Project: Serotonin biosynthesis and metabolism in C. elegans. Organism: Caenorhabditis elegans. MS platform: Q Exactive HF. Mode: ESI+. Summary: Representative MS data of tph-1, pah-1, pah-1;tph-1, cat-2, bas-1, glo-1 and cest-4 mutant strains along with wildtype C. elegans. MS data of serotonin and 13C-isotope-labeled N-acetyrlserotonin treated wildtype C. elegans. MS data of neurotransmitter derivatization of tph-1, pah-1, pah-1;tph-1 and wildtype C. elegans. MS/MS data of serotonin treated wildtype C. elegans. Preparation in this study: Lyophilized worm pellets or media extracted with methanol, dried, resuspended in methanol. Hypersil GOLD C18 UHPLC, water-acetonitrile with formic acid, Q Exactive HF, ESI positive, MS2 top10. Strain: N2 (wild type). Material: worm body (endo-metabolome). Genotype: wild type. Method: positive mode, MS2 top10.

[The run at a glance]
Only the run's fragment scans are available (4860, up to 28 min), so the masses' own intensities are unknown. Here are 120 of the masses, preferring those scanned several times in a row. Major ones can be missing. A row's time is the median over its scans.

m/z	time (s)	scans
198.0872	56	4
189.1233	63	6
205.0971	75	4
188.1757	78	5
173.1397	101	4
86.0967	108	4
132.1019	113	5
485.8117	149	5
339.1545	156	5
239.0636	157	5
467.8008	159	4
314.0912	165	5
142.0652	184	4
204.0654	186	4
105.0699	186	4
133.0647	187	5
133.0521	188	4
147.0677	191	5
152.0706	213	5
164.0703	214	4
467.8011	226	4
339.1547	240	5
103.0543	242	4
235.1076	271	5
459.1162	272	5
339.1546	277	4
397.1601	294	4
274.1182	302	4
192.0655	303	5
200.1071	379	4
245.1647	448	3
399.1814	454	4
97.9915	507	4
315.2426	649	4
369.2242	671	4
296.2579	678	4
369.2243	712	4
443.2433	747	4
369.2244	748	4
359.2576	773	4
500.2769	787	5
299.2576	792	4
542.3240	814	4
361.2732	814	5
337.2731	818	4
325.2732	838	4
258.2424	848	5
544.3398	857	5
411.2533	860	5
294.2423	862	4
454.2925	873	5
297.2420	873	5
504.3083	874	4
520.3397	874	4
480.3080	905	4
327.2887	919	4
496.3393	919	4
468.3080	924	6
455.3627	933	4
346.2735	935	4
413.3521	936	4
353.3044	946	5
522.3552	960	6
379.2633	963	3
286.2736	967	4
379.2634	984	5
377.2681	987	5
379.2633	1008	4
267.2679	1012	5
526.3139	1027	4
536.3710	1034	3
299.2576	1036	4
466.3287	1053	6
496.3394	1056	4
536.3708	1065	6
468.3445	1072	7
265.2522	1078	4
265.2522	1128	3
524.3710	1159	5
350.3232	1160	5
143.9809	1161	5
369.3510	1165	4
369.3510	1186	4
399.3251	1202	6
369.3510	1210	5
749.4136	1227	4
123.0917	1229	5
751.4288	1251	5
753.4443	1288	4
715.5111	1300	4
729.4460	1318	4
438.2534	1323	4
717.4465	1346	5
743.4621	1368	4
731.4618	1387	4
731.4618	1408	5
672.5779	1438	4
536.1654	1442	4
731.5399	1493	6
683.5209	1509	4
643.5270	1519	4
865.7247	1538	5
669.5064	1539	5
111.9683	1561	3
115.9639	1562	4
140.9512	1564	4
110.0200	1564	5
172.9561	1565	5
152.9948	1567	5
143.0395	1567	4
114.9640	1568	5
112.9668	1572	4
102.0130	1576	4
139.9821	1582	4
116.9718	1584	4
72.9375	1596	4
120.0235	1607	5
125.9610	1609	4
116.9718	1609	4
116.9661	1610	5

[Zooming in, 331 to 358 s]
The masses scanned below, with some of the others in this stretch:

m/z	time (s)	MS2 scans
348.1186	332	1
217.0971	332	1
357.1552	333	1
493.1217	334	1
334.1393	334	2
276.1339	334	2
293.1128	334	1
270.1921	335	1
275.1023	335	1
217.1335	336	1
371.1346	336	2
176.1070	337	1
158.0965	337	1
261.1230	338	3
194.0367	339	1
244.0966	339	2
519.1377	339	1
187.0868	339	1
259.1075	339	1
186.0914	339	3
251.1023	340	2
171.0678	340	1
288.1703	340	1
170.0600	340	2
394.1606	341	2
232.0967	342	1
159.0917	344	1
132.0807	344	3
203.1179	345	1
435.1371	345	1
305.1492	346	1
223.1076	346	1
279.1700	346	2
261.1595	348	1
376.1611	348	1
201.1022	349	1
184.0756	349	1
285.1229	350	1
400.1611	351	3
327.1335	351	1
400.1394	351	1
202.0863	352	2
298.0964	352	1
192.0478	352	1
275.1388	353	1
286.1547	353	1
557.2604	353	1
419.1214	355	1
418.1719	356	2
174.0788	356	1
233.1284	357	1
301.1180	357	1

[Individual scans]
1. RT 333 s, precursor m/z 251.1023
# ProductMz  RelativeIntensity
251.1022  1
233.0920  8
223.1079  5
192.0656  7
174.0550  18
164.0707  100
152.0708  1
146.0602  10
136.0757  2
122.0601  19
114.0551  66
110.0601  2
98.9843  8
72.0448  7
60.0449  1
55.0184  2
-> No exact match. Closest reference: N-gamma-Acetyl-N-2-formyl-5-methoxykynurenamine, COc1ccc(NC=O)c(C(=O)CCNC(C)=O)c1 ([M+H]+ 265.1183), shifted by -14.0157 (-CH2). 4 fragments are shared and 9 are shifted. Likely C12H14N2O4, observed as [M+H]+. Suggests one CH2 fewer (demethylated form or lower homolog). The formula is firmer than the structure.
Peak assignments: 55.0184 = C3H3O+; 60.0449 = C2H6NO+; 72.0448 = C3H6NO+; 110.0601 = C6H8NO+; 114.0551 = C5H8NO2+; 122.0601 = C7H8NO+; 136.0757 = C8H10NO+; 146.0602 = C9H8NO+; 152.0708 = C8H10NO2+; 164.0707 = C9H10NO2+; 174.0550 = C10H8NO2+; 192.0656 = C10H10NO3+; 223.1079 = C11H15N2O3+; 233.0920 = C12H13N2O3+; 251.1022 = precursor

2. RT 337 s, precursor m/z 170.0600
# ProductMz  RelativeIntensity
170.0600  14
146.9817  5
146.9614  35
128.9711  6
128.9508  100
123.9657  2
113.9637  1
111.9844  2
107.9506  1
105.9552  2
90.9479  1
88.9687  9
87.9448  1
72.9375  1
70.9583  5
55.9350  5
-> Ion formula C11H8NO+; adduct and structure open. Much of the strong signal is not assigned to this ion.

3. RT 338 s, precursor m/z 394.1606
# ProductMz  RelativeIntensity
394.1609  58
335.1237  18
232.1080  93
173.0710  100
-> Likely formula C18H23N3O7 ([M+H]+, ion C18H24N3O7+). Confidence 0.85.
Peak assignments: 173.0710 = C10H9N2O+; 232.1080 = C12H14N3O2+; 335.1237 = C16H19N2O6+; 394.1609 = precursor

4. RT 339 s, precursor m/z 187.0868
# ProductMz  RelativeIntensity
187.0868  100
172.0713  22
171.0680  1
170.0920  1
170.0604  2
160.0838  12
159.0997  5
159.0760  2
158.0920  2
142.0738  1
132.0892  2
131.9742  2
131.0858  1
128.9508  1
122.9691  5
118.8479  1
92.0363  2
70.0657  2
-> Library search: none. No formula scored well. By mass alone: 131.0858 C10H11+.

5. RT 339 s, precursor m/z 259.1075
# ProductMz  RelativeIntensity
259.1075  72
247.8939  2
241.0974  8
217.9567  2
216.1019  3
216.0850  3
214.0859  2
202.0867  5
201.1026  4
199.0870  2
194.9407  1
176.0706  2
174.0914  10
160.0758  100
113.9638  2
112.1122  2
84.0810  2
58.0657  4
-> Ion formula C14H15N2O3+; adduct and structure open. Confidence 0.99.
Peak assignments: 58.0657 = C3H8N+; 160.0758 = C10H10NO+; 174.0914 = C11H12NO+; 202.0867 = C12H12NO2+; 241.0974 = C14H13N2O2+; 259.1075 = precursor

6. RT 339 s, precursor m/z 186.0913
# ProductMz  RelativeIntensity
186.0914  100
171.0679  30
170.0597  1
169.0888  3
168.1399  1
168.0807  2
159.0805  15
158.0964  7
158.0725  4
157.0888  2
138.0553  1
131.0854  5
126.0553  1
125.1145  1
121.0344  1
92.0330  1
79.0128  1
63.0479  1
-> Likely formula C12H11NO ([M+H]+, ion C12H12NO+). Confidence 0.83.
Peak assignments: 131.0854 = C10H11+; 158.0725 = C11H10O+•; 158.0964 = C11H12N+; 159.0805 = C11H11O+; 168.0807 = C12H10N+; 170.0597 = C11H8NO+; 171.0679 = C11H9NO+•; 186.0914 = precursor

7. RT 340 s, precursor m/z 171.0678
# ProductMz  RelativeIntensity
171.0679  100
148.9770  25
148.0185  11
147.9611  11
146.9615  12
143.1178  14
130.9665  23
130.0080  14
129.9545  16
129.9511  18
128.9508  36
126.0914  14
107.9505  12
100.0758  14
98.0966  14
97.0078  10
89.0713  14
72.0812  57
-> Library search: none. No formula scored well.

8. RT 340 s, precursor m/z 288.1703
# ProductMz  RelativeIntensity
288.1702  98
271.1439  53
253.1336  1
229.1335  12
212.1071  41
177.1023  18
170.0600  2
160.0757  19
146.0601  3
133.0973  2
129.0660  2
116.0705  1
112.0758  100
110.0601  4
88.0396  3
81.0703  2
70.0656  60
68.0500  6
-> Likely formula C16H21N3O2 ([M+H]+, ion C16H22N3O2+). Confidence 0.71.
Peak assignments: 68.0500 = C4H6N+; 70.0656 = C4H8N+; 112.0758 = C6H10NO+; 160.0757 = C10H10NO+; 177.1023 = C10H13N2O+; 212.1071 = C14H14NO+; 229.1335 = C14H17N2O+; 271.1439 = C16H19N2O2+; 288.1702 = precursor

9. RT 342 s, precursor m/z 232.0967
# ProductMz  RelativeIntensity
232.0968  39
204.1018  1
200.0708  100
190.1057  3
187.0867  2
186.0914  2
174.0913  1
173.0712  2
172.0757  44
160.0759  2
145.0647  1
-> Ion formula C13H14NO3+; adduct and structure open. Confidence 0.98.
Peak assignments: 172.0757 = C11H10NO+; 200.0708 = C12H10NO2+; 232.0968 = precursor

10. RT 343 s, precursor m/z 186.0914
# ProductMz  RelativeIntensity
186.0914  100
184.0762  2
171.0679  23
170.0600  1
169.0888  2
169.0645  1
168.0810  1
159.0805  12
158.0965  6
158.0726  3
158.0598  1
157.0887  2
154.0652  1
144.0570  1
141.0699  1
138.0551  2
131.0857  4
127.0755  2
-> Ion formula C12H12NO+; adduct and structure open. Confidence 0.99.
Peak assignments: 131.0857 = C10H11+; 141.0699 = C11H9+; 154.0652 = C11H8N+; 158.0598 = C10H8NO+; 158.0726 = C11H10O+•; 158.0965 = C11H12N+; 159.0805 = C11H11O+; 168.0810 = C12H10N+; 169.0645 = C12H9O+; 170.0600 = C11H8NO+; 171.0679 = C11H9NO+•; 186.0914 = precursor

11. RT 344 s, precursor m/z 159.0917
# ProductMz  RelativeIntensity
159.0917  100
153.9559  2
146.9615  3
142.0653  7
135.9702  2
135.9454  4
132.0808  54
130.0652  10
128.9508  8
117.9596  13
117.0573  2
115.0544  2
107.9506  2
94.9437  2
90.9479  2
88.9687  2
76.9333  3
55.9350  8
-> Ion formula C10H11N2+; adduct and structure open. Another ion of the same compound would help confirm this. Confidence 0.95.
Peak assignments: 130.0652 = C9H8N+; 132.0808 = C9H10N+; 142.0653 = C10H8N+; 159.0917 = precursor

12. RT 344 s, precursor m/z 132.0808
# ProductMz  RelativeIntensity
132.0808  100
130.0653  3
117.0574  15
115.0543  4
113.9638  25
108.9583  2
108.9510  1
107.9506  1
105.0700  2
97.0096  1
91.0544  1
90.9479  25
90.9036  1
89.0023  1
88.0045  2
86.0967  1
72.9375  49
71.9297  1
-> Tentative composition C9H10N+.

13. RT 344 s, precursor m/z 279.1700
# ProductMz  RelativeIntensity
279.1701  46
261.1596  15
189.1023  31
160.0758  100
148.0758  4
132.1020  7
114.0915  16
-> Likely formula C15H22N2O3 ([M+H]+, ion C15H23N2O3+). Confidence 0.98. Class: Indoles and derivatives.
Candidates for C15H22N2O3 [M+H]+, with the chance of each: CC(C)(O)C(O)CNCCc1c[nH]c2ccc(O)cc12 (in silico) (0.16); other (0.84)
Peak assignments: 114.0915 = C6H12NO+; 132.1020 = C6H14NO2+; 148.0758 = C9H10NO+; 160.0758 = C10H10NO+; 189.1023 = C11H13N2O+; 261.1596 = C15H21N2O2+; 279.1701 = precursor

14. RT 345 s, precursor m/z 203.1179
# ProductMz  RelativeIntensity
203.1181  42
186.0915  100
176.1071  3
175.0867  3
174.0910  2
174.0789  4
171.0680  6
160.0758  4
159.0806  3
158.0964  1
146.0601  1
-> Likely formula C12H14N2O ([M+H]+, ion C12H15N2O+). Confidence 0.84.
Peak assignments: 186.0915 = C12H12NO+; 203.1181 = precursor

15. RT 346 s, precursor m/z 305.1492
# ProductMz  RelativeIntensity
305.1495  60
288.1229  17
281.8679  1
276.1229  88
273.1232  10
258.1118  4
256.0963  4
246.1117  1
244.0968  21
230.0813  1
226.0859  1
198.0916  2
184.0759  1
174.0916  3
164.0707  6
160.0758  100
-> Likely formula C16H20N2O4 ([M+H]+, ion C16H21N2O4+). Confidence 0.94.
Peak assignments: 160.0758 = C10H10NO+; 164.0707 = C9H10NO2+; 244.0968 = C14H14NO3+; 273.1232 = C15H17N2O3+; 276.1229 = C15H18NO4+; 288.1229 = C16H18NO4+; 305.1495 = precursor

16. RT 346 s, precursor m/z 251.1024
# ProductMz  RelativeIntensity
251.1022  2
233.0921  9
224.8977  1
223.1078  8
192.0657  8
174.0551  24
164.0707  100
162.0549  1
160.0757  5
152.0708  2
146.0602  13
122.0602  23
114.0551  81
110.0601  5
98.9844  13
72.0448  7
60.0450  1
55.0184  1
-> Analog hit: N-gamma-Acetyl-N-2-formyl-5-methoxykynurenamine | COc1ccc(NC=O)c(C(=O)CCNC(C)=O)c1 | [M+H]+ | delta -14.0157 | -CH2. 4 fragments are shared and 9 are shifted. So [M+H]+ of C12H14N2O4. Suggests one CH2 fewer (demethylated form or lower homolog). The formula is firmer than the structure.
Peak assignments: 55.0184 = C3H3O+; 60.0450 = C2H6NO+; 72.0448 = C3H6NO+; 110.0601 = C6H8NO+; 114.0551 = C5H8NO2+; 122.0602 = C7H8NO+; 146.0602 = C9H8NO+; 152.0708 = C8H10NO2+; 160.0757 = C10H10NO+; 162.0549 = C9H8NO2+; 164.0707 = C9H10NO2+; 174.0551 = C10H8NO2+; 192.0657 = C10H10NO3+; 223.1078 = C11H15N2O3+; 233.0921 = C12H13N2O3+; 251.1022 = precursor

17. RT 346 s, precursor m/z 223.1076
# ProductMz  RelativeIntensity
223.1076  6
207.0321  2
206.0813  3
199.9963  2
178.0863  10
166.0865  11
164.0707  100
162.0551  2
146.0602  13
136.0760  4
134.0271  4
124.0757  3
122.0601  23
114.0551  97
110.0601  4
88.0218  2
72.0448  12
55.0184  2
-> Likely formula C11H14N2O3 ([M+H]+, ion C11H15N2O3+). Confidence 0.95.
Candidates for C11H14N2O3 [M+H]+, with the chance of each: N-[3-(2-amino-4-hydroxyphenyl)-3-oxopropyl]acetamide, CC(=O)NCCC(=O)c1ccc(O)cc1N (0.23); CC(=O)NCCC(=O)c1cccc(O)c1N (0.10); CC(=O)NCCC(=O)c1cc(O)ccc1N (in silico) (0.10); 3-acetamido-N-(4-hydroxyphenyl)propanamide, CC(=O)NCCC(=O)Nc1ccc(O)cc1 (0.07); other (0.50)
Peak assignments: 72.0448 = C3H6NO+; 114.0551 = C5H8NO2+; 122.0601 = C7H8NO+; 136.0760 = C8H10NO+; 146.0602 = C9H8NO+; 164.0707 = C9H10NO2+; 166.0865 = C9H12NO2+; 178.0863 = C10H12NO2+; 223.1076 = precursor

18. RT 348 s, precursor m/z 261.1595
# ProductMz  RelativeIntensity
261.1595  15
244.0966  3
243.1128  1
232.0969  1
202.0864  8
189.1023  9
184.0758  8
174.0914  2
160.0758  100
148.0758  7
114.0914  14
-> Elutes with scan 13, and the two masses fit one molecule, C15H22N2O3, as [M+H]+ there and [M+H-H2O]+ here. That would make the ion C15H21N2O2+.
Peak assignments: 114.0914 = C6H12NO+; 148.0758 = C9H10NO+; 160.0758 = C10H10NO+; 184.0758 = C12H10NO+; 189.1023 = C11H13N2O+; 202.0864 = C12H12NO2+; 261.1595 = precursor

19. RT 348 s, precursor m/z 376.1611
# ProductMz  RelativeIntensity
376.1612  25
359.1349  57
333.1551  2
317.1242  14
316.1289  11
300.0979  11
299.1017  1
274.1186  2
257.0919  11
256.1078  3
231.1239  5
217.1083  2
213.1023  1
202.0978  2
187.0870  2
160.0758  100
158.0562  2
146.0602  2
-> Tentative composition C17H22N5O5+. Confidence 0.84.
Peak assignments: 160.0758 = C10H10NO+; 257.0919 = C14H13N2O3+; 300.0979 = C15H14N3O4+; 316.1289 = C16H18N3O4+; 317.1242 = C15H17N4O4+; 359.1349 = C17H19N4O5+; 376.1612 = precursor

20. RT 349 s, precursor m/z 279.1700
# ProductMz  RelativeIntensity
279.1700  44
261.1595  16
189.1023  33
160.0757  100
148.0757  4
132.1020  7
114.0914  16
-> Likely formula C15H22N2O3 ([M+H]+, ion C15H23N2O3+). Confidence 0.98. Class: Indoles and derivatives.
Candidates for C15H22N2O3 [M+H]+, with the chance of each: CC(C)(O)C(O)CNCCc1c[nH]c2ccc(O)cc12 (in silico) (0.16); other (0.84)
Peak assignments: 114.0914 = C6H12NO+; 132.1020 = C6H14NO2+; 160.0757 = C10H10NO+; 189.1023 = C11H13N2O+; 261.1595 = C15H21N2O2+; 279.1700 = precursor

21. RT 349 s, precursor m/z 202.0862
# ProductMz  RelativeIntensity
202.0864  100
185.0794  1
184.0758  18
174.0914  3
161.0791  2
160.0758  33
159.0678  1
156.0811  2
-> Formula C12H11NO2 ([M+H]+), rings plus double bonds: 8. No structure assigned.
Peak assignments: 156.0811 = C11H10N+; 160.0758 = C10H10NO+; 174.0914 = C11H12NO+; 184.0758 = C12H10NO+; 202.0864 = precursor

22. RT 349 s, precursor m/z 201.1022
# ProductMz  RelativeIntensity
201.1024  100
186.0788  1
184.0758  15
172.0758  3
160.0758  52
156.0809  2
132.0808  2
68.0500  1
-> Ion formula C12H13N2O+; adduct and structure open. Confidence 0.99.
Peak assignments: 160.0758 = C10H10NO+; 172.0758 = C11H10NO+; 184.0758 = C12H10NO+; 201.1024 = precursor

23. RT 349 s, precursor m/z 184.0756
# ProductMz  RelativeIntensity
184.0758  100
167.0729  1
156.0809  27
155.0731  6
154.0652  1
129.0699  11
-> Ion formula C12H10NO+; adduct and structure open. Confidence 1.00.
Peak assignments: 129.0699 = C10H9+; 154.0652 = C11H8N+; 155.0731 = C11H9N+•; 156.0809 = C11H10N+; 184.0758 = precursor

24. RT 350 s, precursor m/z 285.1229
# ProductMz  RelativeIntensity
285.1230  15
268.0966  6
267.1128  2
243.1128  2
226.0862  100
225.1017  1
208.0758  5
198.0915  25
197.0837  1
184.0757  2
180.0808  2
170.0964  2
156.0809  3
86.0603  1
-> Likely formula C16H16N2O3 ([M+H]+, ion C16H17N2O3+). Confidence 0.84.
Candidates for C16H16N2O3 [M+H]+, with the chance of each: CC1c2c([nH]c3ccccc23)C(=O)CC1C(=O)NCC=O (0.11); CC(=O)NCCc1c(-c2ccco2)[nH]c2ccc(O)cc12 (in silico) (0.05); other (0.84)
Peak assignments: 198.0915 = C13H12NO+; 208.0758 = C14H10NO+; 226.0862 = C14H12NO2+; 268.0966 = C16H14NO3+; 285.1230 = precursor

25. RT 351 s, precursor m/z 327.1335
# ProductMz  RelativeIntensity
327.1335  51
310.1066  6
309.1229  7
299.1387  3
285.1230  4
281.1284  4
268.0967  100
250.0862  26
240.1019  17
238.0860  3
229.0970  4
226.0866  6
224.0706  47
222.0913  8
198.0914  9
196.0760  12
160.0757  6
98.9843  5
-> Likely formula C18H18N2O4 ([M+H]+, ion C18H19N2O4+). Confidence 0.70.
Peak assignments: 160.0757 = C10H10NO+; 196.0760 = C13H10NO+; 198.0914 = C13H12NO+; 222.0913 = C15H12NO+; 224.0706 = C14H10NO2+; 226.0866 = C14H12NO2+; 240.1019 = C15H14NO2+; 250.0862 = C16H12NO2+; 268.0967 = C16H14NO3+; 309.1229 = C18H17N2O3+; 310.1066 = C18H16NO4+; 327.1335 = precursor

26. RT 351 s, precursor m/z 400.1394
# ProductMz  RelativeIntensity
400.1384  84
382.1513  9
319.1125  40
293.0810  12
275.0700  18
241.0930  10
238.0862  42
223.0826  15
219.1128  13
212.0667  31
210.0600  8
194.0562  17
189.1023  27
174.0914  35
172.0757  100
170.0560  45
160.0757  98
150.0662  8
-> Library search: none. No formula scored well. Mass differences fit C6H10O5 to 238.0862. By mass alone: 170.0560 C6H8N3O3+.

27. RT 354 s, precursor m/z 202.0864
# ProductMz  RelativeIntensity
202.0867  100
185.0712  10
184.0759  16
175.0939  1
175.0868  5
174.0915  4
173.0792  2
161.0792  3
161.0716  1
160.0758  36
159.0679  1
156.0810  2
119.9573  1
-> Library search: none. Tentative formulas, best first: C12H12NO2+ 0.95. If C12H12NO2+: peaks explained: 184.0759 C12H10NO+, 174.0915 C11H12NO+, 160.0758 C10H10NO+, 156.0810 C11H10N+. Mass differences fit H2O to 184.0759, CO to 174.0915, C2H2O to 160.0758.

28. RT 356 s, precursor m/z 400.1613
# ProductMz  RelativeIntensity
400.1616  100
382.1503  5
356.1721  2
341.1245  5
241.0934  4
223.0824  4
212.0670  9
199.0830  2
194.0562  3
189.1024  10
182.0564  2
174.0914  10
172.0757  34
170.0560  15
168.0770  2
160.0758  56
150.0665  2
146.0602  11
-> Likely formula C19H21N5O5 ([M+H]+, ion C19H22N5O5+). Confidence 0.89.
Peak assignments: 146.0602 = C9H8NO+; 160.0758 = C10H10NO+; 170.0560 = C6H8N3O3+; 172.0757 = C11H10NO+; 174.0914 = C11H12NO+; 189.1024 = C11H13N2O+; 194.0562 = C8H8N3O3+; 212.0670 = C8H10N3O4+; 223.0824 = C9H11N4O3+; 241.0934 = C9H13N4O4+; 341.1245 = C17H17N4O4+; 382.1503 = C19H20N5O4+; 400.1616 = precursor

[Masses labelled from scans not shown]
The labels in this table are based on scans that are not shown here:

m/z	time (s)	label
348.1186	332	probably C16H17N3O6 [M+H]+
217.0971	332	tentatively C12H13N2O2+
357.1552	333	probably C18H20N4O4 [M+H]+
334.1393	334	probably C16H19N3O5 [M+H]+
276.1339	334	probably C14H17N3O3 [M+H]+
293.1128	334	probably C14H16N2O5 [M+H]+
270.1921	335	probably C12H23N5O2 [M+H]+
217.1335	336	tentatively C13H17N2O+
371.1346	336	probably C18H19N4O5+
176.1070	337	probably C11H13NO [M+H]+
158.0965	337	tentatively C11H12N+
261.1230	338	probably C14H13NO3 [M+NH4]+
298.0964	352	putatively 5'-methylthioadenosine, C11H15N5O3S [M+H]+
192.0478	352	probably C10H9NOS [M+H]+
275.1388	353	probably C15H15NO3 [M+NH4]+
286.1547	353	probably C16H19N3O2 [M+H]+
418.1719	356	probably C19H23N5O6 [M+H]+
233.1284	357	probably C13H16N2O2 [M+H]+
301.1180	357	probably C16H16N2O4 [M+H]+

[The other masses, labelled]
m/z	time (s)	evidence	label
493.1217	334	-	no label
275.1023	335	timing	probably [M+H-H2O]+ of the molecule that gives 293.1128 (C14H16N2O5)
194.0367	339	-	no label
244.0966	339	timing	probably [M+H]+ of the molecule that gives 261.1230 (C14H13NO3)
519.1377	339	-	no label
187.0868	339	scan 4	no label
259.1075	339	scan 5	C14H15N2O3+
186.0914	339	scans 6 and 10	probably C12H11NO [M+H]+
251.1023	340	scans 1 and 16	probably C12H14N2O4 [M+H]+
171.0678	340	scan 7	no label
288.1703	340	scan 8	probably C16H21N3O2 [M+H]+
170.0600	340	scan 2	probably C11H8NO+ (the spectrum may be mixed)
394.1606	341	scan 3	probably C18H23N3O7 [M+H]+
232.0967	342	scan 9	C13H14NO3+
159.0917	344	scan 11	probably C10H11N2+
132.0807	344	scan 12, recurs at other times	tentatively C9H10N+ (perhaps background, or a peak's tail)
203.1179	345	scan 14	probably C12H14N2O [M+H]+
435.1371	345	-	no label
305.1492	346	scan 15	probably C16H20N2O4 [M+H]+
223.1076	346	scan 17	probably C11H14N2O3 [M+H]+
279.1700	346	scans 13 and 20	probably C15H22N2O3 [M+H]+
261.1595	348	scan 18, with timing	probably [M+H-H2O]+ of the molecule that gives 279.1700 (C15H22N2O3)
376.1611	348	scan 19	tentatively C17H22N5O5+
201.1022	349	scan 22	C12H13N2O+
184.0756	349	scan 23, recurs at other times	C12H10NO+ (perhaps background, or a peak's tail)
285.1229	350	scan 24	probably C16H16N2O3 [M+H]+
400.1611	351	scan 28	probably C19H21N5O5 [M+H]+
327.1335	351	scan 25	probably C18H18N2O4 [M+H]+
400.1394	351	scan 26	no label
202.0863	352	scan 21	probably C12H11NO2 [M+H]+
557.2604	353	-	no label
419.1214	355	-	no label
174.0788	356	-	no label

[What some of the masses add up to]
- At 334 s, 2 masses probably come from one molecule, C14H16N2O5: 293.1128 [M+H]+ and 275.1023 [M+H-H2O]+.
- At 338 s, 2 masses probably come from one molecule, C14H13NO3: 261.1230 [M+NH4]+ and 244.0966 [M+H]+.
- At 346 s, 2 masses probably come from one molecule, C15H22N2O3: 279.1700 [M+H]+ and 261.1595 [M+H-H2O]+.